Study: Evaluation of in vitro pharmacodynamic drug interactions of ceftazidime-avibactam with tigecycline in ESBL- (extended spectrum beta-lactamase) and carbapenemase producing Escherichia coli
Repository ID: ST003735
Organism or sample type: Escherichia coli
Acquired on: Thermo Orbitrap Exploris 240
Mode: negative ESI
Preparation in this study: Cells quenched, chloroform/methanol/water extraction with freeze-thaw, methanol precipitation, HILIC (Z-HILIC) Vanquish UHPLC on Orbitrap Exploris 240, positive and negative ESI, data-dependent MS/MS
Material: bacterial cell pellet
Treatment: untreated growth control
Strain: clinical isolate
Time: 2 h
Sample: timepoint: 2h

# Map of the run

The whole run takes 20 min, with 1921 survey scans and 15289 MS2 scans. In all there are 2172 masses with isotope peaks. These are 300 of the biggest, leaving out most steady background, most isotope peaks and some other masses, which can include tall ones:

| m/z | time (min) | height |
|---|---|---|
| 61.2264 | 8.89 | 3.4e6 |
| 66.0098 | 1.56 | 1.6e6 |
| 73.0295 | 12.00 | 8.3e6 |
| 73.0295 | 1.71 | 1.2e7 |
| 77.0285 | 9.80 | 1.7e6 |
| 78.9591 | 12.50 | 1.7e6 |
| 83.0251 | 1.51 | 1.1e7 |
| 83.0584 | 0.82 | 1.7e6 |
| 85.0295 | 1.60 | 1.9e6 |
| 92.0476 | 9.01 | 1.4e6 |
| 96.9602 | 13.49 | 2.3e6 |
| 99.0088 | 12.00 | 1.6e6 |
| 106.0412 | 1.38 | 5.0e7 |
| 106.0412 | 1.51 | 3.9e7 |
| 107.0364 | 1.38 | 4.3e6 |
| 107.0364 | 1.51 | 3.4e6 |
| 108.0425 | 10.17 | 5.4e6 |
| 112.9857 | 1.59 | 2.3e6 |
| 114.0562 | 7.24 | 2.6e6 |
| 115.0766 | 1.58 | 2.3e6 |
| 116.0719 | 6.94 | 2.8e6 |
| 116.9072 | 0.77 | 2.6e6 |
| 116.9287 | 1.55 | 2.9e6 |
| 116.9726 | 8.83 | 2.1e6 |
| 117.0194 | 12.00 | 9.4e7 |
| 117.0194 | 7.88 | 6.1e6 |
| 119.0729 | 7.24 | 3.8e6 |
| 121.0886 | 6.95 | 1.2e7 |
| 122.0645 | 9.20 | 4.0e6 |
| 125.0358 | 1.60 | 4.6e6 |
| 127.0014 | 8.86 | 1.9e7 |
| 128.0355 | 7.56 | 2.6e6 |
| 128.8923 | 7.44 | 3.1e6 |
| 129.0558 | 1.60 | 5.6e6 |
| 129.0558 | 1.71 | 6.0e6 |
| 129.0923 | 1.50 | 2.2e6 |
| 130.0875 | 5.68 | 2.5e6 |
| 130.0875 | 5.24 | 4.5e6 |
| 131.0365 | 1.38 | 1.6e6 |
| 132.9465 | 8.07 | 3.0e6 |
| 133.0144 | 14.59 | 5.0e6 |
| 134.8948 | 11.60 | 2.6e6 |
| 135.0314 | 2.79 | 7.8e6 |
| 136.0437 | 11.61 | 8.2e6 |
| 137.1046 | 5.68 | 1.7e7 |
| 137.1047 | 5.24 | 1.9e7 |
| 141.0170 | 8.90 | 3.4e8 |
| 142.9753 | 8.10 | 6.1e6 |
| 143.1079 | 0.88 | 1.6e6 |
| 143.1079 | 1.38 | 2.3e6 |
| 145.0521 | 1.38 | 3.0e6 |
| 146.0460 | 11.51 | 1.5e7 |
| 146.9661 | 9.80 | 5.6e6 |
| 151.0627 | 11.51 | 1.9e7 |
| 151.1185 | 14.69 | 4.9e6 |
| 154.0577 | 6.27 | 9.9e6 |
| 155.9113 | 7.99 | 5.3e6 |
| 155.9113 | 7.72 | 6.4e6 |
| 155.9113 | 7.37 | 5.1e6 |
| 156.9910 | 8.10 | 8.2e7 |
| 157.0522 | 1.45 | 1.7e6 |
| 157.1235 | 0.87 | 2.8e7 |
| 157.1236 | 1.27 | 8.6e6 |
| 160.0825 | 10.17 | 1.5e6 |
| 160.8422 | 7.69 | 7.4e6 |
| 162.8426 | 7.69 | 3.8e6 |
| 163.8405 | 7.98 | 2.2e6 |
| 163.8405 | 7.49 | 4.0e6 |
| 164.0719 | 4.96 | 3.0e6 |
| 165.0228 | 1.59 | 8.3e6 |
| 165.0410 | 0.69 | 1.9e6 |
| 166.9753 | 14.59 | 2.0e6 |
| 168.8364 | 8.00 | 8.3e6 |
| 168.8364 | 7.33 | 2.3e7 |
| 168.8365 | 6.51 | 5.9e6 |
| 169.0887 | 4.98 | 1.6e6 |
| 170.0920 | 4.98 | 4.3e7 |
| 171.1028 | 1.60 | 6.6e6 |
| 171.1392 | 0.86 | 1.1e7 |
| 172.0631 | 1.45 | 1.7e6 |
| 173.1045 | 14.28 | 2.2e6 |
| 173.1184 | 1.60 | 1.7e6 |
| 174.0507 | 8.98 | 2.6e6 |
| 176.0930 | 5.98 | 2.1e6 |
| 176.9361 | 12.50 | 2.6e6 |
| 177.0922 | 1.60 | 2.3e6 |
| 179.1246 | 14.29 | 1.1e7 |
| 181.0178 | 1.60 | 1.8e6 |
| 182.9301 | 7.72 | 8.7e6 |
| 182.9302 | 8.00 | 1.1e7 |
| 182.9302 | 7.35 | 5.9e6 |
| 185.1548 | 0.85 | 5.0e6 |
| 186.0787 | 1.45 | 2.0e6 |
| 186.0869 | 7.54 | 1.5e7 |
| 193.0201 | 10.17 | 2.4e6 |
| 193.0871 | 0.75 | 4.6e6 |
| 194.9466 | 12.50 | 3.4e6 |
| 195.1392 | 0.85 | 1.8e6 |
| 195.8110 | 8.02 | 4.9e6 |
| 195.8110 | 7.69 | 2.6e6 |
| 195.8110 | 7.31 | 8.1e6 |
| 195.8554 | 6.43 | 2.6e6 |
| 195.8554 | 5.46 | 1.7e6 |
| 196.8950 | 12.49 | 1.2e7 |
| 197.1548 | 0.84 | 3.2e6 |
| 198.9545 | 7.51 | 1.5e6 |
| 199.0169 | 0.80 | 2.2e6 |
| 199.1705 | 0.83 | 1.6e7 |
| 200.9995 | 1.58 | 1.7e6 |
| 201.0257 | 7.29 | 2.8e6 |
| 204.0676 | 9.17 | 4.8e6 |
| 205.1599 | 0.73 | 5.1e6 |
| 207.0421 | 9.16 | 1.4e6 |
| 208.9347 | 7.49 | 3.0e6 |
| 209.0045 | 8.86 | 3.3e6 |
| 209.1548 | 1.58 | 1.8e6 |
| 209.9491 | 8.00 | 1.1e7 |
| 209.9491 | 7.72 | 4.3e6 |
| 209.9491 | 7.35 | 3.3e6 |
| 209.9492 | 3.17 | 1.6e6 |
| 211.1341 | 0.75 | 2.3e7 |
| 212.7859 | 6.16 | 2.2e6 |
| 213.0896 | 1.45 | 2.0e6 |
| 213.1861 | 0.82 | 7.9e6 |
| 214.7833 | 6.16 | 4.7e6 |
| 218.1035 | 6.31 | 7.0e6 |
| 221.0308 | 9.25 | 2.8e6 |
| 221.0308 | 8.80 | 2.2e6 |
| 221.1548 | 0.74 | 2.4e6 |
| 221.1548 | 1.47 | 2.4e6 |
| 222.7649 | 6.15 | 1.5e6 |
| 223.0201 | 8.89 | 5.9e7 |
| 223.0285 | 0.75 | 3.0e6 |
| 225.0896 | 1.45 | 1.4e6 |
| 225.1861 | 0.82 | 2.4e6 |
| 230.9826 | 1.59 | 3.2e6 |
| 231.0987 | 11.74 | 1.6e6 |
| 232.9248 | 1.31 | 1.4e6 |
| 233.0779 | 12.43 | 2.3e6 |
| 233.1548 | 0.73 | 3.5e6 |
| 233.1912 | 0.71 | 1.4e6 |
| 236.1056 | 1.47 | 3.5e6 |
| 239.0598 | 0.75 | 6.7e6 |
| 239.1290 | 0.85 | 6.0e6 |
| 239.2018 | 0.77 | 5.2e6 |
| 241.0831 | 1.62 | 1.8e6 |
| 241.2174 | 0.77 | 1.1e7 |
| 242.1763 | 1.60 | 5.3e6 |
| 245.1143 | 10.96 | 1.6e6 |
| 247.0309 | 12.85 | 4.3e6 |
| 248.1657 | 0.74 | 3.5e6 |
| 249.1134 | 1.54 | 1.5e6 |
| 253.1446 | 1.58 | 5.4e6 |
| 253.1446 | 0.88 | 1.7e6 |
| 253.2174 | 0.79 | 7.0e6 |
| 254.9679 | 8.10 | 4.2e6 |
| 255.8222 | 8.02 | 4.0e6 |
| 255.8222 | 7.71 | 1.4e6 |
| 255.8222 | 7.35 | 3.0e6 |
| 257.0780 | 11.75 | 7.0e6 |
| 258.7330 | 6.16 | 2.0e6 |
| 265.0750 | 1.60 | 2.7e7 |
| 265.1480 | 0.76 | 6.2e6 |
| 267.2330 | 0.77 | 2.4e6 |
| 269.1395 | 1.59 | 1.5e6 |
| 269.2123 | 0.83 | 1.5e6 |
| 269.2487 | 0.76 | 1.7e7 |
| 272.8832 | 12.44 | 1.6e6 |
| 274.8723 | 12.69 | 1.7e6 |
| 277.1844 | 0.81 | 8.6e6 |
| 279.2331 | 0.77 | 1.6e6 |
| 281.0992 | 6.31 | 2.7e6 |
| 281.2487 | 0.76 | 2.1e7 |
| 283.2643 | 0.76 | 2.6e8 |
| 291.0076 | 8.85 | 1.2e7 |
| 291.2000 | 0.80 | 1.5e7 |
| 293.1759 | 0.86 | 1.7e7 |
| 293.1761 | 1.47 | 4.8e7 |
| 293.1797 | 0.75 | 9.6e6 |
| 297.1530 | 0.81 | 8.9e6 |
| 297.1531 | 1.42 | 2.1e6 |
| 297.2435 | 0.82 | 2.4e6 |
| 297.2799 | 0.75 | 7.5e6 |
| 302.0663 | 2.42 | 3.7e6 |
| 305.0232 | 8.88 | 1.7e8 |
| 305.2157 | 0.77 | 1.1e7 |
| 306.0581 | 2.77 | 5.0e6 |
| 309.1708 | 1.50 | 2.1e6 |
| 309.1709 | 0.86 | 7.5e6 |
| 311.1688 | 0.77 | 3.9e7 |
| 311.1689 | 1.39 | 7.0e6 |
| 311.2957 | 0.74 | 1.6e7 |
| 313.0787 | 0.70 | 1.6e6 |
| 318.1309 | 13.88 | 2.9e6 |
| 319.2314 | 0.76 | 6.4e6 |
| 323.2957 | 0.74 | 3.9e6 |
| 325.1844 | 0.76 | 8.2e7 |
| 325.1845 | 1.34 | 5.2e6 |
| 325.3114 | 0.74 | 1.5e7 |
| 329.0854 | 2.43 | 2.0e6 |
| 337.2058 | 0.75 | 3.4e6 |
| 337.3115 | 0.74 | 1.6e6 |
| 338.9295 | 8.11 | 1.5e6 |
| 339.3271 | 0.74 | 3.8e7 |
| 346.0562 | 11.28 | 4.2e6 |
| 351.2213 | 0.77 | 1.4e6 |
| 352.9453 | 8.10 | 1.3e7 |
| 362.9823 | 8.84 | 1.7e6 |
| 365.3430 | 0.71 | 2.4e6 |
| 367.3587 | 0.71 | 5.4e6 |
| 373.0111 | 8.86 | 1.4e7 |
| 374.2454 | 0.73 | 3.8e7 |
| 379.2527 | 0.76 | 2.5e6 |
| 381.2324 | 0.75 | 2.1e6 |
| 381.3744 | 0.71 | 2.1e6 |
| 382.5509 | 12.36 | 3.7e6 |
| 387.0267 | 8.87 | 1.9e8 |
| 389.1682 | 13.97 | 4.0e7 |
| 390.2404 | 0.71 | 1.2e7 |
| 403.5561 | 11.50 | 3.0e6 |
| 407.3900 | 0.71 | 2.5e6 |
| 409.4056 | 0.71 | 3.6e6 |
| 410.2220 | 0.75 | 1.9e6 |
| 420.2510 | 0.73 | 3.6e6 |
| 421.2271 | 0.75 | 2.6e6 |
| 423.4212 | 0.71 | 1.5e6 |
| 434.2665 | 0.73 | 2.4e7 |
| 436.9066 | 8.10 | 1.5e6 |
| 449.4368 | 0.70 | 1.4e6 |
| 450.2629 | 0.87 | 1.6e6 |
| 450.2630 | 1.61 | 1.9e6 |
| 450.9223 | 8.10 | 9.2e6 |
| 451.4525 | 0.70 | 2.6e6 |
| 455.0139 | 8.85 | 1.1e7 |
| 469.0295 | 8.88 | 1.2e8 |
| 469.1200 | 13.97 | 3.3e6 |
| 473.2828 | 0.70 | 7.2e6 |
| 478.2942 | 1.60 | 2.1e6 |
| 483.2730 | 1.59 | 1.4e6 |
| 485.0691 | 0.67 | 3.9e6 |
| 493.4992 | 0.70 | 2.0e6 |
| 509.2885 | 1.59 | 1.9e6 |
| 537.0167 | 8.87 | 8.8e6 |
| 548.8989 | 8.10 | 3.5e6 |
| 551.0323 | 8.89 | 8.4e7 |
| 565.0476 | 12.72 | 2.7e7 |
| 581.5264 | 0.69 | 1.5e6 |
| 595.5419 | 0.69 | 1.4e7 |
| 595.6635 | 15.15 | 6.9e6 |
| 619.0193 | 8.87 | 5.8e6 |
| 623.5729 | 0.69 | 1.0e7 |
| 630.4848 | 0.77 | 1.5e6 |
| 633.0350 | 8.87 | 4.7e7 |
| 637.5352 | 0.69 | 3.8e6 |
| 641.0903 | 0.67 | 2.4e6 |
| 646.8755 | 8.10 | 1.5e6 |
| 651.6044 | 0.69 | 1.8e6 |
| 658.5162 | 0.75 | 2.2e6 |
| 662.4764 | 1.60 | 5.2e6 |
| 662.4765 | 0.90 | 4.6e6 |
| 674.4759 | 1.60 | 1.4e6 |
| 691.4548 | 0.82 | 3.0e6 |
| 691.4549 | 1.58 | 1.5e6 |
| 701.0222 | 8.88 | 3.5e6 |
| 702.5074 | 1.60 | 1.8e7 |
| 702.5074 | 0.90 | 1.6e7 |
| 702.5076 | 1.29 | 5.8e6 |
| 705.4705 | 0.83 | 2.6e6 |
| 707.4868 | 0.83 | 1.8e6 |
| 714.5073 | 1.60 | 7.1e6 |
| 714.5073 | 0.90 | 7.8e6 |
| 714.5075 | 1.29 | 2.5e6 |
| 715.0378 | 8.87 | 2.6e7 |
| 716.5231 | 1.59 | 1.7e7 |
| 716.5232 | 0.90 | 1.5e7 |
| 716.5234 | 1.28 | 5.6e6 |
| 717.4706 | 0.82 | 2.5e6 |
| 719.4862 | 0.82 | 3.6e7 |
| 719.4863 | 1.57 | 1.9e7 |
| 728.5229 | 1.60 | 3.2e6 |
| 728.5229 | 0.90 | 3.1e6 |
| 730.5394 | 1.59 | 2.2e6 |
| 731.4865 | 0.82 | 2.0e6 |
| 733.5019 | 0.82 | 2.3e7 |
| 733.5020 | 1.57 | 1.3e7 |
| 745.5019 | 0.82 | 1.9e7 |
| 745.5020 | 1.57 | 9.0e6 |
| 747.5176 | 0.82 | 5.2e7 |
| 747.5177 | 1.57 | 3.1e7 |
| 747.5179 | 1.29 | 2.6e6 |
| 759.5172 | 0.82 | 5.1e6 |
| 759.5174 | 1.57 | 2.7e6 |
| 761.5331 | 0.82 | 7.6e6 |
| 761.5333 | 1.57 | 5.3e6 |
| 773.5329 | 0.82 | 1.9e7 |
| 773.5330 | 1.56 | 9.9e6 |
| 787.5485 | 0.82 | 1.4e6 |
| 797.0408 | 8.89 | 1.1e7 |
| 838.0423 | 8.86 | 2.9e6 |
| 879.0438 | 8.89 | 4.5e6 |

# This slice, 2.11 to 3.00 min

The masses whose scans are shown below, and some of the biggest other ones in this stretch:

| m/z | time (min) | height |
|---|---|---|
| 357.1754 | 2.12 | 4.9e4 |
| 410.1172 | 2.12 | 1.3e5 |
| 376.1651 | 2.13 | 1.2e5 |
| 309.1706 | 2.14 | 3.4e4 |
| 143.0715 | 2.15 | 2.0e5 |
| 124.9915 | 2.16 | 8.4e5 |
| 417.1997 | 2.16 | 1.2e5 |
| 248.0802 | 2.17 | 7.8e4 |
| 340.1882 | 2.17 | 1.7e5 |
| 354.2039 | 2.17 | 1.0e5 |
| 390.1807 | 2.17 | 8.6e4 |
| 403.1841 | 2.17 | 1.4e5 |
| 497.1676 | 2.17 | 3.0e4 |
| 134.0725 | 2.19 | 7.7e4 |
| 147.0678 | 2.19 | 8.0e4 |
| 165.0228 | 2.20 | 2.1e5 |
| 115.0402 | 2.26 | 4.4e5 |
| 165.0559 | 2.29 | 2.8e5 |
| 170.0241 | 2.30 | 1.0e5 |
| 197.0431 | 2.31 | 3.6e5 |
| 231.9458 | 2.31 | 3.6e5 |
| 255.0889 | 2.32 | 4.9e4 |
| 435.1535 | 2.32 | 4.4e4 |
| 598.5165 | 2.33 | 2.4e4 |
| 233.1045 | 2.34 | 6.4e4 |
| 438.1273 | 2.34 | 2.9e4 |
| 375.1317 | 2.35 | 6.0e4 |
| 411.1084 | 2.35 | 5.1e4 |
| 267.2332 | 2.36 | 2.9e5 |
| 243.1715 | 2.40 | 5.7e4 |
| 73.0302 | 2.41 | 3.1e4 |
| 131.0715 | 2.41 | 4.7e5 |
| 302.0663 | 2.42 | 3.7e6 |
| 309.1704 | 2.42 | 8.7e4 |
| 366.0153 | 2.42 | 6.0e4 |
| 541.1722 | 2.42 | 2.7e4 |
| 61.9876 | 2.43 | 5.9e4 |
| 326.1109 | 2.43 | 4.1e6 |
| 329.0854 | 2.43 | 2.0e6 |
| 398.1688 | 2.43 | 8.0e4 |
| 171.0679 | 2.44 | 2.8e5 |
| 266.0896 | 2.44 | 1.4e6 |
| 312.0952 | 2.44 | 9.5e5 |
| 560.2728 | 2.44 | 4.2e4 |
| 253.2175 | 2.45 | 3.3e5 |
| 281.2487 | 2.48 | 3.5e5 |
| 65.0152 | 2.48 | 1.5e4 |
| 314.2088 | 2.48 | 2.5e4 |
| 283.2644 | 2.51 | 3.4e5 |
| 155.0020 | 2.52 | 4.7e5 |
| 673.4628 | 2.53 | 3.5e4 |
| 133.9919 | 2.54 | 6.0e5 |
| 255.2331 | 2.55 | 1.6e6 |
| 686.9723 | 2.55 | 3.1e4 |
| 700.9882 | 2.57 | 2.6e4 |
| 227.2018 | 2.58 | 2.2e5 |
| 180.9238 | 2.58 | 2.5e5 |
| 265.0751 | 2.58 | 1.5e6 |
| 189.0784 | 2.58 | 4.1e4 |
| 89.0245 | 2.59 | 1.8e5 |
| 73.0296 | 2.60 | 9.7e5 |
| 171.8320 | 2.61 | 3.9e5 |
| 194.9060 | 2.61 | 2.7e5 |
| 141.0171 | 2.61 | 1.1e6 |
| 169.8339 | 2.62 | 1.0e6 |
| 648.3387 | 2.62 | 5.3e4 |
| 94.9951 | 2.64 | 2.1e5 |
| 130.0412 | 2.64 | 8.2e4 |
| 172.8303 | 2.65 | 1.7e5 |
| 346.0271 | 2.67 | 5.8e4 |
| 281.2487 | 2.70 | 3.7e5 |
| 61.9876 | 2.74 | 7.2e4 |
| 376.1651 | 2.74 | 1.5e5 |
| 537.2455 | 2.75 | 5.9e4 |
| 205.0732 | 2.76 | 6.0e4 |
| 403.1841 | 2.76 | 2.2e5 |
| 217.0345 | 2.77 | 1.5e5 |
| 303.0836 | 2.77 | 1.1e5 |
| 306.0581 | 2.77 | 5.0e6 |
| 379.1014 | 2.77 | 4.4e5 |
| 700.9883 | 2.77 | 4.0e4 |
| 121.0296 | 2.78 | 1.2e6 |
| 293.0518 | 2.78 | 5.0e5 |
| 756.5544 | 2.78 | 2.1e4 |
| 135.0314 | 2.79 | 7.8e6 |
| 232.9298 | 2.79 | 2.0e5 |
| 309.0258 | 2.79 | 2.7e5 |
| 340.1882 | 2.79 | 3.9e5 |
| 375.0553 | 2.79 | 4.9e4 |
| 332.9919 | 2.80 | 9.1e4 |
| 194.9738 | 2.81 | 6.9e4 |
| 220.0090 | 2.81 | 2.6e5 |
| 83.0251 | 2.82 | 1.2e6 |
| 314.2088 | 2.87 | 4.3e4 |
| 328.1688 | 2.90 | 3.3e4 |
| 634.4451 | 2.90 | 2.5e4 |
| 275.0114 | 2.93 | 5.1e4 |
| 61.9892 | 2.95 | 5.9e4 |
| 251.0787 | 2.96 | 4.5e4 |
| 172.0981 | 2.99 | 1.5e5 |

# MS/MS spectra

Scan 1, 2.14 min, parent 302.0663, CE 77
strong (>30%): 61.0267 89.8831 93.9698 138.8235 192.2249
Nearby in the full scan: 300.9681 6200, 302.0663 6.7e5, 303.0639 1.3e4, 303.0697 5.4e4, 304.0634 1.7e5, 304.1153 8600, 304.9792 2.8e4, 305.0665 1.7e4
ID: Best ion formula, uncertain: C10H13ClN5O4-. Much of the strong signal is not assigned to this ion.

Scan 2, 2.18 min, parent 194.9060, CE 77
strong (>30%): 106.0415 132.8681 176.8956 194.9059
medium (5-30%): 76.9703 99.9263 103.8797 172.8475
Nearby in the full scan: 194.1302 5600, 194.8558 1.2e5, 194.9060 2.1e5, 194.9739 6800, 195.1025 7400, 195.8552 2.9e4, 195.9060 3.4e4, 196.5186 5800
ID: Reads as inorganic or metal-containing ion.

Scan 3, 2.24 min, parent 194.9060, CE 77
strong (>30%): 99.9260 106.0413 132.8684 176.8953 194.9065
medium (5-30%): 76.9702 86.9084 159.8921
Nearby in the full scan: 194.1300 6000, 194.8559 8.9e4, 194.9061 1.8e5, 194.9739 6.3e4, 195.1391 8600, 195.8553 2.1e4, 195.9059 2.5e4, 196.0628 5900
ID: Reads as inorganic or metal-containing ion.

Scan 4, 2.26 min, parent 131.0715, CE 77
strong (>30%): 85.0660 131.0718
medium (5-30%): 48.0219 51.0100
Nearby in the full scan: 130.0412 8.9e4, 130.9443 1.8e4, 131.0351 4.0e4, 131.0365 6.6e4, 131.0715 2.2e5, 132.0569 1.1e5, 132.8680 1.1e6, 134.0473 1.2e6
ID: Ion formula C6H11O3-; adduct and structure open. This scan alone may not settle the call.
Fragment ions:
- m/z 131.0718 precursor
- m/z 85.0660 C5H9O- loss of CH2O2

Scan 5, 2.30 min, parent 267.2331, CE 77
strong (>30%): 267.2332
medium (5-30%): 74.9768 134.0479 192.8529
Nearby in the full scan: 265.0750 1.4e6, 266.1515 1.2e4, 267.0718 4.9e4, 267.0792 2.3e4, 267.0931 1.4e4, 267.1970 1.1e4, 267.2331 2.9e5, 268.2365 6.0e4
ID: Best ion formula, uncertain: C17H31O2-.

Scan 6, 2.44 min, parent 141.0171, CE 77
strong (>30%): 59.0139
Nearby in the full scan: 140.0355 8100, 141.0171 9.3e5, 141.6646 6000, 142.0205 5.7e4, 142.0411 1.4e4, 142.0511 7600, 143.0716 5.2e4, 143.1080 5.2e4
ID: Best ion formula, uncertain: C4H6NaO4-. Another ion of the same compound would help confirm this.
Fragment ions:
- m/z 59.0139 C2H3O2- loss of C2H3NaO2

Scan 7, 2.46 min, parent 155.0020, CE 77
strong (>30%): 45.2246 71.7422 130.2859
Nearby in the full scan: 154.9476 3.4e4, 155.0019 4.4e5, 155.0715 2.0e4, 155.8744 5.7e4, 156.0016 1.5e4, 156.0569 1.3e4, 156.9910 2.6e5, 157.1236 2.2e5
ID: Best ion formula, uncertain: C3H7O5S-. This scan alone may not settle the call. Much of the strong signal is not assigned to this ion.

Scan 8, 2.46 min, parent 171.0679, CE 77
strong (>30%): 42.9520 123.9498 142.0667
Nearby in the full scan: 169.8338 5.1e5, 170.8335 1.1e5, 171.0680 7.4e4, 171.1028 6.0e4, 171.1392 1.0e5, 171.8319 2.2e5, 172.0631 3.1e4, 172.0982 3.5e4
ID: Ion formula C9H7N4-; adduct and structure open. This scan alone may not settle the call. The spectrum may be mixed.

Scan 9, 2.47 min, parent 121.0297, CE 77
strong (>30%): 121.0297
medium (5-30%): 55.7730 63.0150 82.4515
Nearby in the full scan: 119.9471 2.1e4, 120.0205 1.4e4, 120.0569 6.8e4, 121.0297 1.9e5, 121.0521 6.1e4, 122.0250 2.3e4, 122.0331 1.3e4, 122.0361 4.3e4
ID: Ion formula C7H5O2-; adduct and structure open. This scan alone may not settle the call.

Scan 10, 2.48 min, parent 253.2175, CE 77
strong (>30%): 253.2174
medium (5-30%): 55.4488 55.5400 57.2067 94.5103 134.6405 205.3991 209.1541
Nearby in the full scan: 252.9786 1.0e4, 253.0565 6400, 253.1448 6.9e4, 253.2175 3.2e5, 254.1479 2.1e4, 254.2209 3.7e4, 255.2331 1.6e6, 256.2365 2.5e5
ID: Ion formula C16H29O2-; adduct and structure open. This scan alone may not settle the call.

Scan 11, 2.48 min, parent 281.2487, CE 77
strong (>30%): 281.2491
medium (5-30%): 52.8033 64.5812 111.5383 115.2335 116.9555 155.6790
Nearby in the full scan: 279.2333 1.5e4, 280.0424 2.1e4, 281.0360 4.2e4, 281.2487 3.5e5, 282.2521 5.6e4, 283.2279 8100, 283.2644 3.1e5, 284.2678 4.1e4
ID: Ion formula C18H33O2-; adduct and structure open. This scan alone may not settle the call.

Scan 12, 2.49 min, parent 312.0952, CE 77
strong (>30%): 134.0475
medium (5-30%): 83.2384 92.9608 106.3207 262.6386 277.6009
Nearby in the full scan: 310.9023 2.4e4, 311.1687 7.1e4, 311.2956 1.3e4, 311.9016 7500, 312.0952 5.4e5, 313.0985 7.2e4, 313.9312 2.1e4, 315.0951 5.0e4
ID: This mass peaks at the same time as that of scan 1, and together they fit one molecule, C10H13N5O4, as [M+Cl]- there and [M+HCOO]- here. The ion is then C11H14N5O6-.
Fragment ions:
- m/z 134.0475 C5H4N5-

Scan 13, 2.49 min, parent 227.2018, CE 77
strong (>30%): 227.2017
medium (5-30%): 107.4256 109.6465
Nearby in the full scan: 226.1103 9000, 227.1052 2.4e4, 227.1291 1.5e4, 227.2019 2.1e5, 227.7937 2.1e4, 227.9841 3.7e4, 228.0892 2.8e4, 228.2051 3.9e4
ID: Ion formula C14H27O2-; adduct and structure open. This scan alone may not settle the call.

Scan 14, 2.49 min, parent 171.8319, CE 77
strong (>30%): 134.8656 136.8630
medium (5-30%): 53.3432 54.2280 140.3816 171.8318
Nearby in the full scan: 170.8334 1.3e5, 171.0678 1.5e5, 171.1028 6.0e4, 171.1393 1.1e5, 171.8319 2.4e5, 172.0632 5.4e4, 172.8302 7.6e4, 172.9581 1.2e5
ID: Reads as inorganic or metal-containing ion. This scan alone may not settle the call.

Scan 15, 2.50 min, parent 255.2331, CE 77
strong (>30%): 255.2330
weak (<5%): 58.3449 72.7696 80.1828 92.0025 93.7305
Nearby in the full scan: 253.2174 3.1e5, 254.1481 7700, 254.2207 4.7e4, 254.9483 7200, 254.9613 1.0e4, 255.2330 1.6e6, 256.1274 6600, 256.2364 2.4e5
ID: Ion formula C16H31O2-; adduct and structure open. This scan alone may not settle the call.

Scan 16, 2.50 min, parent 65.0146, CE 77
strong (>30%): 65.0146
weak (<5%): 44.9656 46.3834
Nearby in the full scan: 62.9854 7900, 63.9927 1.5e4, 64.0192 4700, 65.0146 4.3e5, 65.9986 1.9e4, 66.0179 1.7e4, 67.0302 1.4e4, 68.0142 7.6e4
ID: Ion formula C3HN2-; adduct and structure open. Another ion of the same compound would help confirm this.

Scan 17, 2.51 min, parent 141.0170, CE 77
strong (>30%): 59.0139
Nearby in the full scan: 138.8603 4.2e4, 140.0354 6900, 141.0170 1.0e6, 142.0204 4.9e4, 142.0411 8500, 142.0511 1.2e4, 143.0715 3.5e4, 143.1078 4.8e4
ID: Ion formula C4H6NaO4-; adduct and structure open. Another ion of the same compound would help confirm this.
Fragment ions:
- m/z 59.0139 C2H3O2- loss of C2H3NaO2

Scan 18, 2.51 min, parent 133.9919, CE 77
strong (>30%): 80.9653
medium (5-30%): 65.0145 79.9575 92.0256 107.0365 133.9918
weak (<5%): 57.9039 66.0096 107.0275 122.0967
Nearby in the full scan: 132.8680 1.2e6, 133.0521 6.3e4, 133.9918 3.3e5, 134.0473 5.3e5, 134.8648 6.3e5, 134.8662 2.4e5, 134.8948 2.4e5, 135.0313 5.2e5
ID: Likely 2-cyanoethanesulfonic acid, N#CCCS(=O)(=O)O (C3H5NO3S, [M-H]-). Class: Organic sulfonic acids and derivatives. This scan alone may not settle the call. The spectrum may be mixed.
Fragment ions:
- m/z 133.9918 precursor
- m/z 80.9653 HO3S- loss of C3H3N
Candidates for C3H5NO3S [M-H]-, with the chance of each:
- 2-cyanoethanesulfonic acid, N#CCCS(=O)(=O)O: 74%
- something else: 26%

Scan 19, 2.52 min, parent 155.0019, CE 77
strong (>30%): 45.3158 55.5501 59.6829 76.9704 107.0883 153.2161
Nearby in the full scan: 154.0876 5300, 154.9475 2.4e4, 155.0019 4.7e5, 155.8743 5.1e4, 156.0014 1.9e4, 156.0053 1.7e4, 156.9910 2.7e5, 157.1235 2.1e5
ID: Best ion formula, uncertain: C3H7O5S-. This scan alone may not settle the call. Much of the strong signal is not assigned to this ion.

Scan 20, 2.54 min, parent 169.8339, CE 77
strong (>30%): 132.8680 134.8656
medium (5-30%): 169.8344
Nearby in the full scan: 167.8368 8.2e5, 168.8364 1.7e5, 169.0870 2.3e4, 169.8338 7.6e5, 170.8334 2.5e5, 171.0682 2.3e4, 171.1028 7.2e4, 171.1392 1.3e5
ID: Reads as inorganic or metal-containing ion. This scan alone may not settle the call.

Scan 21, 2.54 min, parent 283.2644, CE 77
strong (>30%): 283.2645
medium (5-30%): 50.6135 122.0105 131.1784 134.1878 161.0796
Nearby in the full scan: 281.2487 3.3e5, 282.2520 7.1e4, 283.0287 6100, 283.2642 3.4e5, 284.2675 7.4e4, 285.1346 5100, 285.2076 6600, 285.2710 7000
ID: Best ion formula, uncertain: C18H35O2-. This scan alone may not settle the call.

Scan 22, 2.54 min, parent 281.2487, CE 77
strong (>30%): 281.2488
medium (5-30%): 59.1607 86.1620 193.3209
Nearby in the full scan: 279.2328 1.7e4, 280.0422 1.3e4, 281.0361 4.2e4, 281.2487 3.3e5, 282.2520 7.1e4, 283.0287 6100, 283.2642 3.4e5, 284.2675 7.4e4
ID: Best ion formula, uncertain: C18H33O2-. This scan alone may not settle the call.

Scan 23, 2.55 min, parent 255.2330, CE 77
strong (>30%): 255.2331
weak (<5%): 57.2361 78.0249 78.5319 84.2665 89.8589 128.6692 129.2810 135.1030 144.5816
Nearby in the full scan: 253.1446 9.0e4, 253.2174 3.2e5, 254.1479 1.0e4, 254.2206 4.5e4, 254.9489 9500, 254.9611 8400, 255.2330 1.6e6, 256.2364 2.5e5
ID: Ion formula C16H31O2-; adduct and structure open. This scan alone may not settle the call.

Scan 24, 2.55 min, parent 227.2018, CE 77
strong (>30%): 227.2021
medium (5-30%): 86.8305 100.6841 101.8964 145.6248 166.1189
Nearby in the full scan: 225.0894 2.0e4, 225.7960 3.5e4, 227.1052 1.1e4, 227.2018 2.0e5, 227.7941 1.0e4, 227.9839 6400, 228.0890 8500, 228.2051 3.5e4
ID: Ion formula C14H27O2-; adduct and structure open. This scan alone may not settle the call.

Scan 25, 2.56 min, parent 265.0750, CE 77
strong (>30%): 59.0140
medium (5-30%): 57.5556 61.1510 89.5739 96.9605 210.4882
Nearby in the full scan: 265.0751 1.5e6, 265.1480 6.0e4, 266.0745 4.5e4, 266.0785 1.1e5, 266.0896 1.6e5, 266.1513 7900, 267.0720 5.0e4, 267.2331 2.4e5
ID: Ion formula C10H17O6S-; adduct and structure open. This scan alone may not settle the call.
Fragment ions:
- m/z 96.9605 HO4S-
- m/z 59.0140 C2H3O2-

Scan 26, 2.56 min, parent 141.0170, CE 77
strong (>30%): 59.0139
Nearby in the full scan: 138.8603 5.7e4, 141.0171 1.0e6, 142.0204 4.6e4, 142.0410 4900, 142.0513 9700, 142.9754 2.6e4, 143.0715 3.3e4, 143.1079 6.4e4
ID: Best ion formula, uncertain: C4H6NaO4-. Another ion of the same compound would help confirm this.
Fragment ions:
- m/z 59.0139 C2H3O2- loss of C2H3NaO2

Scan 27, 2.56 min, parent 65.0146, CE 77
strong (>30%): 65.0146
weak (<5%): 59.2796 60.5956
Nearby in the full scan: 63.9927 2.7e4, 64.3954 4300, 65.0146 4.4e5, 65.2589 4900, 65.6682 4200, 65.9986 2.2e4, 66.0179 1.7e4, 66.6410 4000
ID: Ion formula C3HN2-; adduct and structure open. Another ion of the same compound would help confirm this.

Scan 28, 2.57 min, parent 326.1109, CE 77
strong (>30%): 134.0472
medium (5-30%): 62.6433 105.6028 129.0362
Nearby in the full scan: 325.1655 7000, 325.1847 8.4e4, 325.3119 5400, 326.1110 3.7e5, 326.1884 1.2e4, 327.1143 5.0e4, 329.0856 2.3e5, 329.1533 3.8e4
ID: This mass peaks at the same time as that of scan 1, and the two masses fit one molecule, C10H13N5O4, as [M+Cl]- there and [M+CH3COO]- here. The ion is then C12H16N5O6-.
Fragment ions:
- m/z 134.0472 C5H4N5-

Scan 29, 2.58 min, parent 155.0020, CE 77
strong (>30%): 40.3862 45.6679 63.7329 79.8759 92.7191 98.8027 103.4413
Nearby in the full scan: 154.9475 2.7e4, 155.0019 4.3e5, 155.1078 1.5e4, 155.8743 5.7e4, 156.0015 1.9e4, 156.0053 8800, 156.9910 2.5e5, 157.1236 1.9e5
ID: Best ion formula, uncertain: C3H7O5S-. This scan alone may not settle the call. Much of the strong signal is not assigned to this ion.

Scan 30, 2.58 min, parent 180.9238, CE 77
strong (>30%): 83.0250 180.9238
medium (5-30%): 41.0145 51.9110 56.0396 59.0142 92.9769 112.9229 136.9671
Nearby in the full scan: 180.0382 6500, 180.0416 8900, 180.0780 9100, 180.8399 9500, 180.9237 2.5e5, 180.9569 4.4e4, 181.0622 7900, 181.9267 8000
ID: Formula: undetermined. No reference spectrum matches.

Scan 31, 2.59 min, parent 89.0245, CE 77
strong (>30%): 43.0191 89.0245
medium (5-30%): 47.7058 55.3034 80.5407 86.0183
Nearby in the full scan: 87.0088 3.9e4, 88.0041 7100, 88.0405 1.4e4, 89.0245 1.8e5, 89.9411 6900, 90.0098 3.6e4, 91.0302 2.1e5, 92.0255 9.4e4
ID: Ion formula C3H5O3-; adduct and structure open. This scan alone may not settle the call.

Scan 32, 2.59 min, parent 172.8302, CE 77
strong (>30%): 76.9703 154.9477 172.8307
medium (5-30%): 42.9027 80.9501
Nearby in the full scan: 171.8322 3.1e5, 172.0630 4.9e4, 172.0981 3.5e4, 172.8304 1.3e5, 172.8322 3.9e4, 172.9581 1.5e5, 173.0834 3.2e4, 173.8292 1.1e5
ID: Reads as inorganic or metal-containing ion. The spectrum may be mixed.

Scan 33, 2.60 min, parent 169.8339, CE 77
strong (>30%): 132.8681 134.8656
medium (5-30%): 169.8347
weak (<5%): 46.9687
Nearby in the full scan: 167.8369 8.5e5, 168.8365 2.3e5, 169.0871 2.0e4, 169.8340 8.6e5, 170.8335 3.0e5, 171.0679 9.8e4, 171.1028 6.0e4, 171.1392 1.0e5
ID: Reads as inorganic or metal-containing ion. This scan alone may not settle the call.

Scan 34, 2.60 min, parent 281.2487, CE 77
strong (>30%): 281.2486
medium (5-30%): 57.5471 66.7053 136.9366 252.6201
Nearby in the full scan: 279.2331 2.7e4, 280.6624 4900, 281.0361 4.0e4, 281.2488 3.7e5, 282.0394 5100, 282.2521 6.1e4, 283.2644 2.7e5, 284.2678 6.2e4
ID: Ion formula C18H33O2-; adduct and structure open. This scan alone may not settle the call.

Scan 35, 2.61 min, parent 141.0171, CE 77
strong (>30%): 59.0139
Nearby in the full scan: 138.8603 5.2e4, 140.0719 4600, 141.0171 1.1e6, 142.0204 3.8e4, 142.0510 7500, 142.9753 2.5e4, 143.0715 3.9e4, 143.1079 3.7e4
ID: Best ion formula, uncertain: C4H6NaO4-. Another ion of the same compound would help confirm this.
Fragment ions:
- m/z 59.0139 C2H3O2- loss of C2H3NaO2

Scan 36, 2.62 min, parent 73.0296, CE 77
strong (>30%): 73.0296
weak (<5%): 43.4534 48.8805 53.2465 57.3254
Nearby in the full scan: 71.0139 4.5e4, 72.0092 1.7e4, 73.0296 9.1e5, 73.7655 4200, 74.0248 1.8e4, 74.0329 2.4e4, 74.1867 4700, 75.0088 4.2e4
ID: Ion formula C3H5O2-; adduct and structure open. This scan alone may not settle the call.

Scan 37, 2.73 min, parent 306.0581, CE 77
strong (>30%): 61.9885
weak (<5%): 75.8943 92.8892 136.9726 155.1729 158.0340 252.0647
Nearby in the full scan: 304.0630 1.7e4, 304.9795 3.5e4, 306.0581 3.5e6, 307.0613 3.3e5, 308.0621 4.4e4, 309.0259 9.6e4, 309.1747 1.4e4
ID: Formula only (level 4): ion C9H12N3O9-; adduct uncertain.

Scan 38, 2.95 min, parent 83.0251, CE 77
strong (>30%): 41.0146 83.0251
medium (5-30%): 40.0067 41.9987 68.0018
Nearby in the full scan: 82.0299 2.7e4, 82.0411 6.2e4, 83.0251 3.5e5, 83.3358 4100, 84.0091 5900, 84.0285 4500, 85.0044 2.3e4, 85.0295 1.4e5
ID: Likely formula C3H4N2O ([M-H]-, ion C3H3N2O-).
Fragment ions:
- m/z 83.0251 precursor
- m/z 68.0018 C2N2O-•
- m/z 41.9987 CNO- loss of C2H3N
Candidates for C3H4N2O [M-H]-, with the chance of each:
- N-cyanoacetamide, CC(=O)NC#N: 43%
- something else: 57%

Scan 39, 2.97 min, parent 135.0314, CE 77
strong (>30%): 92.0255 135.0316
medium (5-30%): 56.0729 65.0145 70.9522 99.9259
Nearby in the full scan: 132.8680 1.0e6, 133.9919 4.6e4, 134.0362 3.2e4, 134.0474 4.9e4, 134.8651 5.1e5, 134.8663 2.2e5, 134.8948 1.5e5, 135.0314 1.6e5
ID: Ion formula C5H3N4O-; adduct and structure open. Class: Imidazopyrimidines.
Fragment ions:
- m/z 135.0316 precursor
- m/z 92.0255 C4H2N3- loss of HNCO
- m/z 65.0145 C3HN2- loss of C2H2N2O

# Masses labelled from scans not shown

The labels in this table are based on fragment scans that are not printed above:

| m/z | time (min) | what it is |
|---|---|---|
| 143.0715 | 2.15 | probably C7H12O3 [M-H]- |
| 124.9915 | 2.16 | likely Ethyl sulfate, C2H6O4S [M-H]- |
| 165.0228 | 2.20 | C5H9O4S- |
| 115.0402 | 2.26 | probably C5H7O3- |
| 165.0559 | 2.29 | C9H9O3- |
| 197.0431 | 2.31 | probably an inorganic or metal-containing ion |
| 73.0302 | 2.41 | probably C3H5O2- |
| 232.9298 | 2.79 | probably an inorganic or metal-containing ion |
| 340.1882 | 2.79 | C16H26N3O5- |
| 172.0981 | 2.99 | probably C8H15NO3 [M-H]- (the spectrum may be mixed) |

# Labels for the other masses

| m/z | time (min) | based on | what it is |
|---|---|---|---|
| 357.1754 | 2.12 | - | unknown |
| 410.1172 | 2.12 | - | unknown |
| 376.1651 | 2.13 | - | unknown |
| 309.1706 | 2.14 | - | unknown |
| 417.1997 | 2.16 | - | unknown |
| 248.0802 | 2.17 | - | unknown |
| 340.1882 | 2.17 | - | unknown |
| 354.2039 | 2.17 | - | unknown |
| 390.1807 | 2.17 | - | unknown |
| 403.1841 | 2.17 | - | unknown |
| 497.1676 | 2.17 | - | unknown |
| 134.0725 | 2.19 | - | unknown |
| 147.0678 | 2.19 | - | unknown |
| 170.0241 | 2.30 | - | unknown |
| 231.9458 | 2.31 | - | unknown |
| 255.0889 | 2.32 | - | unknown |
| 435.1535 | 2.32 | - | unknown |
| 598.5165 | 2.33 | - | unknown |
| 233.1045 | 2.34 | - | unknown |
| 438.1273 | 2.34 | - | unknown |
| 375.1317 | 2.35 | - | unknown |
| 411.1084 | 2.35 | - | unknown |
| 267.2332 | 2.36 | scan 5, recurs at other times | tentatively C17H31O2- (perhaps background, or a peak's tail) |
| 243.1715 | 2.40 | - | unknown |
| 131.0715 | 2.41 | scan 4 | probably C6H11O3- |
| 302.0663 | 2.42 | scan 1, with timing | probably [M+Cl]- of the molecule that gives 326.1109 (C10H13N5O4) |
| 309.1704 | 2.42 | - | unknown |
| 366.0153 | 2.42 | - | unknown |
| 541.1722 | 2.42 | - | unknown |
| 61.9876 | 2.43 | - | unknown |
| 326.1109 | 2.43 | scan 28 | probably C12H16N5O6-, which with 266.0896, 312.0952, 302.0663 and 329.0854 fits [M+CH3COO]- of C10H13N5O4 |
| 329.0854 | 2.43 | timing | probably [M+NO3]- of the molecule that gives 326.1109 (C10H13N5O4) |
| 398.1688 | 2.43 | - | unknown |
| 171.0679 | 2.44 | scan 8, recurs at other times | probably C9H7N4- (the spectrum may be mixed) (perhaps background, or a peak's tail) |
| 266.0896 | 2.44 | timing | probably [M-H]- of the molecule that gives 326.1109 (C10H13N5O4) |
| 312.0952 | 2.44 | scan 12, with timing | probably [M+HCOO]- of the molecule that gives 326.1109 (C10H13N5O4) |
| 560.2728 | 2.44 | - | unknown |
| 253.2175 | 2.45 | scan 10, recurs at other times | probably C16H29O2- (perhaps background, or a peak's tail) |
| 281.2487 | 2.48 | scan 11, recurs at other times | probably C18H33O2- (perhaps background, or a peak's tail) |
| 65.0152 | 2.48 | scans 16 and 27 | probably C3HN2- |
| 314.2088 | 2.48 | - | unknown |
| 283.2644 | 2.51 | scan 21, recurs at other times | tentatively C18H35O2- (perhaps background, or a peak's tail) |
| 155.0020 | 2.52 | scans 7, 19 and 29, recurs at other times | tentatively C3H7O5S- (the spectrum may be mixed) (perhaps background, or a peak's tail) |
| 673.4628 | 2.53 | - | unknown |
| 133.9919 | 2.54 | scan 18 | likely 2-cyanoethanesulfonic acid, C3H5NO3S [M-H]- (the spectrum may be mixed) |
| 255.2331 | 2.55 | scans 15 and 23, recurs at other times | probably C16H31O2- (perhaps background, or a peak's tail) |
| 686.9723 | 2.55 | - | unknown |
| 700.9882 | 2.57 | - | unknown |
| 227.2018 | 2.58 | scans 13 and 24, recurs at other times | probably C14H27O2- (perhaps background, or a peak's tail) |
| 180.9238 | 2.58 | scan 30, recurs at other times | unknown (perhaps background, or a peak's tail) |
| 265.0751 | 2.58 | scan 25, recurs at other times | probably C10H17O6S- (perhaps background, or a peak's tail) |
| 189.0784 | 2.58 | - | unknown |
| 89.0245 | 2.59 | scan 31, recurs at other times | probably C3H5O3- (perhaps background, or a peak's tail) |
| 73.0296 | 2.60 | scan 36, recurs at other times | probably C3H5O2- (perhaps background, or a peak's tail) |
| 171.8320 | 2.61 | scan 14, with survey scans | probably an isotope peak of 169.8339 |
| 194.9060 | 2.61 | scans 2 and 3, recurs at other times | probably an inorganic or metal-containing ion (perhaps background, or a peak's tail) |
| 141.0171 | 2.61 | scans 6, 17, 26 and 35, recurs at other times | tentatively C4H6NaO4- (perhaps background, or a peak's tail) |
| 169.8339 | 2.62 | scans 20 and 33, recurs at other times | probably an inorganic or metal-containing ion (perhaps background, or a peak's tail) |
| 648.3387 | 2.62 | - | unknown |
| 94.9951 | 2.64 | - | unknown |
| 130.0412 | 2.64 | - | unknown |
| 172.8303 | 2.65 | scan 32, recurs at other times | probably an inorganic or metal-containing ion (perhaps background, or a peak's tail) |
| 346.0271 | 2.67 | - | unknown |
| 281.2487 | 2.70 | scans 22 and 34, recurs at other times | tentatively C18H33O2- (perhaps background, or a peak's tail) |
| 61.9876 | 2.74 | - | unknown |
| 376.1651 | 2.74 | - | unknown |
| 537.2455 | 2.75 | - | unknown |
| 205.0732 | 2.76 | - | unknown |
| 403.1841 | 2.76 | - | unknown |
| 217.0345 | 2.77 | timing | probably [M-H+CH3COONa]- of the molecule that gives 135.0314 (C5H4N4O) |
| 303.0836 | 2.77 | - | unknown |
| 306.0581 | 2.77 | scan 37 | C9H12N3O9- |
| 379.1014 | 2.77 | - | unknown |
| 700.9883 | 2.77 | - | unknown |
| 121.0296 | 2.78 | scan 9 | probably C7H5O2- |
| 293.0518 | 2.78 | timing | probably [2M+Na-2H]- of the molecule that gives 135.0314 (C5H4N4O) |
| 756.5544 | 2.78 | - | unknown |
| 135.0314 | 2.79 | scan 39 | C5H3N4O-, which with 217.0345 and 293.0518 fits [M-H]- of C5H4N4O |
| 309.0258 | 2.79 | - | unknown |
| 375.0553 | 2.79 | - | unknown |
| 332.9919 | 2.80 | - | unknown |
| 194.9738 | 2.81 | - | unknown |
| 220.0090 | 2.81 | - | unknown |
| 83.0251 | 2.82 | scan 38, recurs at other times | probably C3H4N2O [M-H]- (perhaps background, or a peak's tail) |
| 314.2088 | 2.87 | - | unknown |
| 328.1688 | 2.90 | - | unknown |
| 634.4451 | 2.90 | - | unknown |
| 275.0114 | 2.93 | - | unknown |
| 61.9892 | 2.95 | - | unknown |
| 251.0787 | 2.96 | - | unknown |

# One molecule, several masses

- At 2.43 min, 5 masses probably come from one molecule, C10H13N5O4: 326.1109 [M+CH3COO]-, 266.0896 [M-H]-, 312.0952 [M+HCOO]-, 302.0663 [M+Cl]- and 329.0854 [M+NO3]-.
- At 2.79 min, 3 masses probably come from one molecule, C5H4N4O: 135.0314 [M-H]-, 217.0345 [M-H+CH3COONa]- and 293.0518 [2M+Na-2H]-.